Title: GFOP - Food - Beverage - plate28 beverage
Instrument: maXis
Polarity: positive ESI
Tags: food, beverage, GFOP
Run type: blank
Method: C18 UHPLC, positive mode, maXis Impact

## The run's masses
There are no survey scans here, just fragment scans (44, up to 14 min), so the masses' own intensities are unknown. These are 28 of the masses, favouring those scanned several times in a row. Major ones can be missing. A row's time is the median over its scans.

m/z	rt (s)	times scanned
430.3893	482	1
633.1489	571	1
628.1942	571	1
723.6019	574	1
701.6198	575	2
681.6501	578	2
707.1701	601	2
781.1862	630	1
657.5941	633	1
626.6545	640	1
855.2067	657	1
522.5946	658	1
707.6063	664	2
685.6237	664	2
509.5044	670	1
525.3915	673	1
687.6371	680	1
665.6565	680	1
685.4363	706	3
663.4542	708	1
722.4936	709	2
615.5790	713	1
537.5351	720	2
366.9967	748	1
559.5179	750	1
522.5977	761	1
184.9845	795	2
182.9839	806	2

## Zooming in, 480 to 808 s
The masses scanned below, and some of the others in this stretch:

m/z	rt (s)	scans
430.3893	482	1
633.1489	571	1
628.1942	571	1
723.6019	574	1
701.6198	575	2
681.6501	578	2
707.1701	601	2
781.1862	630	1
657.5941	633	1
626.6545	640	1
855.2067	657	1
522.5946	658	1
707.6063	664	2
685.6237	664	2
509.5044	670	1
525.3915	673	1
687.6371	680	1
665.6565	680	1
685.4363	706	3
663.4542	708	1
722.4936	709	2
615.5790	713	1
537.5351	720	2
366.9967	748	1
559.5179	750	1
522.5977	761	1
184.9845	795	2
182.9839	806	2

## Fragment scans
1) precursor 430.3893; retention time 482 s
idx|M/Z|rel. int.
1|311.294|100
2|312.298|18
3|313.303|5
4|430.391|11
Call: Tentatively bis(2-hydroxyethyl)-methyl-(2-octadecanoyloxyethyl)azanium, CCCCCCCCCCCCCCCCCC(=O)OCC[N+](C)(CCO)CCO or a related isomer (C25H52NO4, [M]+).
Fragment ions:
  311.294: C20H39O2+
  430.391: C25H52NO4+ precursor

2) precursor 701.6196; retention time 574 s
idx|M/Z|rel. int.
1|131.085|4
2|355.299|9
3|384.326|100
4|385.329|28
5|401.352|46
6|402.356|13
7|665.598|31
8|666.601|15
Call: Ion formula probably C44H81N2O4+. Class: Fatty Acyls.
Fragment ions:
  384.326: C26H42NO+
  401.352: C26H45N2O+
  665.598: C44H77N2O2+ (2 H2O lost)
Structure candidates for C44H80N2O4 [M+H]+, most likely first:
  28% CCCCCCC(O)CCCCCCCCCCC(=O)NCc1cccc(CNC(=O)CCCCCCCCCCC(O)CCCCCC)c1
  17% CCCCCCC(O)CCCCCCCCCCC(=O)NCc1ccc(CNC(=O)CCCCCCCCCCC(O)CCCCCC)cc1
  3% CCCCCCCC(O)CCCCCCCCCC(=O)NCc1cccc(CNC(=O)CCCCCCCCCC(O)CCCCCCC)c1
  52% other

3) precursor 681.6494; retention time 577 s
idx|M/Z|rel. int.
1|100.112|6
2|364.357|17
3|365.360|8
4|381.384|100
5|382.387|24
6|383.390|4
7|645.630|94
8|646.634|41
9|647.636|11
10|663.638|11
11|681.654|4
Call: Tentatively CCCCCCC(O)CCCCCCCCCCC(=O)NCCCCCCNC(=O)CCCCCCCCCCC(O)CCCCCC or a related isomer (C42H84N2O4, [M+H]+).
Fragment ions:
  100.112: C6H14N+
  364.357: C24H46NO+
  381.384: C24H49N2O+
  645.630: C42H81N2O2+ (2 H2O lost)
  663.638: C42H83N2O3+ (H2O lost)
  681.654: C42H85N2O4+ precursor

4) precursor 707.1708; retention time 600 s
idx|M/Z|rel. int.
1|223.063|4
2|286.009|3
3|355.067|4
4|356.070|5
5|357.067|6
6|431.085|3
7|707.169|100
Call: Reads as siloxane background ion. This scan alone may not settle the call.

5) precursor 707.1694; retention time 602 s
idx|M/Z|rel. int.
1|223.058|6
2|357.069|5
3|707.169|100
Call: Reads as siloxane background ion. This scan alone may not settle the call.

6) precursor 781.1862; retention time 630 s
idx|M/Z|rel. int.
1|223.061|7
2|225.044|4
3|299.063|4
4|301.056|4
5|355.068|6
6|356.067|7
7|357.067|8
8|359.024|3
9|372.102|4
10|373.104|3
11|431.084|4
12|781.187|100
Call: Reads as siloxane background ion.

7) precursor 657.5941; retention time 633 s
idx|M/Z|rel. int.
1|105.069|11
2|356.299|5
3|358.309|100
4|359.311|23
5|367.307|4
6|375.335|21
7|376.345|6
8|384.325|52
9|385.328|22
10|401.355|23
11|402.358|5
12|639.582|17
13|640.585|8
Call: Ion formula probably C42H77N2O3+.
Fragment ions:
  105.069: C8H9+
  358.309: C24H40NO+
  384.325: C26H42NO+
  401.355: C26H45N2O+
  639.582: C42H75N2O2+ (H2O lost)

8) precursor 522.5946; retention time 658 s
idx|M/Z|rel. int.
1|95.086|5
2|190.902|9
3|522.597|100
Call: Ion formula probably C36H76N+. This scan alone may not settle the call.

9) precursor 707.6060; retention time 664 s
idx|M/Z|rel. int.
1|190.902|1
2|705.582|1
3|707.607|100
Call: Ion formula probably C44H84ClN2S+. This scan alone may not settle the call.

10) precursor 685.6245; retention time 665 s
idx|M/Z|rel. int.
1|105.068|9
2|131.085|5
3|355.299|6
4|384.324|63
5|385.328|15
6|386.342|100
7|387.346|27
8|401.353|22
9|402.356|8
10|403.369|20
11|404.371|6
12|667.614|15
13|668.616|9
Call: Ion formula probably C44H81N2O3+.
Fragment ions:
  131.085: C10H11+
  355.299: C25H39O+
  384.324: C26H42NO+
  386.342: C26H44NO+
  401.353: C26H45N2O+
  403.369: C26H47N2O+
  667.614: C44H79N2O2+ (H2O lost)
Structure candidates for C44H80N2O3 [M+H]+, most likely first:
  26% CCCCCCCCCCCCCCCCCC(=O)NCc1cccc(CNC(=O)CCCCCCCCCCC(O)CCCCCC)c1
  74% other

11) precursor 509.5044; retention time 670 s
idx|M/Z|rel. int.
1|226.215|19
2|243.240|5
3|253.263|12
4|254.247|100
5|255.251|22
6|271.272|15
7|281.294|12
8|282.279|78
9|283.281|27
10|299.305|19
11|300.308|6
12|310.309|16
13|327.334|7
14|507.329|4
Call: Ranked ion formulas (unconfirmed): C32H65N2O2+, score 0.43.

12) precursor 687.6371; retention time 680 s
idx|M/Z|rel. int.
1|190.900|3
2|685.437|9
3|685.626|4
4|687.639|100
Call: Ion formula C42H84N2NaO3+; adduct and structure open. Another ion of the same compound would help confirm this.

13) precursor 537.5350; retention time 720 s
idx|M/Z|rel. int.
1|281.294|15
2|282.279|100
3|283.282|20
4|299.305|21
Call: Tentatively N-[2-(hexadecanoylamino)ethyl]hexadecanamide, CCCCCCCCCCCCCCCC(=O)NCCNC(=O)CCCCCCCCCCCCCCC or a related isomer (C34H68N2O2, [M+H]+). Class: Fatty Acyls.
Fragment ions:
  281.294: C18H37N2+
  282.279: C18H36NO+
  299.305: C18H39N2O+

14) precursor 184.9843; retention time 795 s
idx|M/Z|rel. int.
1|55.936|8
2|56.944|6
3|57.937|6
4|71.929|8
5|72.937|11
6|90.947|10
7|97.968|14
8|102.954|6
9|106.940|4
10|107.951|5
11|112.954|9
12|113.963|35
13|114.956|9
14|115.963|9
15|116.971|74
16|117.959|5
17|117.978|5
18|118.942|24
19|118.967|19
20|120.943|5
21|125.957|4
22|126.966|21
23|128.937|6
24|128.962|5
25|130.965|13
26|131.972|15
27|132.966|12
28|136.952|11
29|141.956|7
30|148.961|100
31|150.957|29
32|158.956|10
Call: Reads as inorganic or metal-containing ion.

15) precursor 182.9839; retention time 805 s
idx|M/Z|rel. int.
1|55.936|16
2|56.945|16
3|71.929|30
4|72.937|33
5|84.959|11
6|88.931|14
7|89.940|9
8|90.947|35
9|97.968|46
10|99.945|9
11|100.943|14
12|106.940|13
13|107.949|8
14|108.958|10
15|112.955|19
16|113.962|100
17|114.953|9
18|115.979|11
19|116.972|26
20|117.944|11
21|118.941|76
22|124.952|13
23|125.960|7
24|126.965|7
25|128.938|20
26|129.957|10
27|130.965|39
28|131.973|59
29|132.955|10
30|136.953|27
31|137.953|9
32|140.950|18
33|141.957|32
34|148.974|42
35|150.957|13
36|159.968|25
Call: Reads as inorganic or metal-containing ion.

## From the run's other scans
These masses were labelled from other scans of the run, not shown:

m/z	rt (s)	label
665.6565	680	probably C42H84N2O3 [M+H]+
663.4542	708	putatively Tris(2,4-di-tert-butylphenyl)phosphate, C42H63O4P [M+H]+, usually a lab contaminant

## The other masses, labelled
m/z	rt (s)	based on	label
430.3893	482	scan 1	tentatively bis(2-hydroxyethyl)-methyl-(2-octadecanoyloxyethyl)azanium or an isomer, C25H52NO4 [M]+, usually a lab contaminant
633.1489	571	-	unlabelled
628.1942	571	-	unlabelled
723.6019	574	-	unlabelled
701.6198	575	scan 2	tentatively C44H81N2O4+
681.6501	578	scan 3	tentatively CCCCCCC(O)CCCCCCCCCCC(=O)NCCCCCCNC(=O)CCCCCCCCCCC(O)CCCCCC or an isomer, C42H84N2O4 [M+H]+, usually a lab contaminant
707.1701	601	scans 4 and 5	probably a siloxane background ion
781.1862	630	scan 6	probably a siloxane background ion
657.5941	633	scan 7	tentatively C42H77N2O3+
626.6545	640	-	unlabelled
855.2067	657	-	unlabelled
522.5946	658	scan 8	tentatively C36H76N+
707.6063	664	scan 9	tentatively C44H84ClN2S+
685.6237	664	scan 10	tentatively C44H81N2O3+
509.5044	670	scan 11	unlabelled
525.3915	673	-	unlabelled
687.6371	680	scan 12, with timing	probably [M+Na]+ of the molecule that gives 665.6565 (C42H84N2O3)
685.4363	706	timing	probably [M+Na]+ of the molecule that gives 663.4542 (putatively Tris(2,4-di-tert-butylphenyl)phosphate), usually a lab contaminant
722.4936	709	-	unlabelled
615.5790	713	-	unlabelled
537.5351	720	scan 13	tentatively N-[2-(hexadecanoylamino)ethyl]hexadecanamide or an isomer, C34H68N2O2 [M+H]+, usually a lab contaminant
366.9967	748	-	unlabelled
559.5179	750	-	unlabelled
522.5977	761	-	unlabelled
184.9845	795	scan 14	probably an inorganic or metal-containing ion
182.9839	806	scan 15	probably an inorganic or metal-containing ion

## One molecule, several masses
- At 680 s, 2 masses probably come from one molecule, C42H84N2O3: 665.6565 [M+H]+ and 687.6371 [M+Na]+.
- At 708 s, 2 masses probably come from one molecule, putatively Tris(2,4-di-tert-butylphenyl)phosphate (C42H63O4P), usually a lab contaminant: 663.4542 [M+H]+ and 685.4363 [M+Na]+.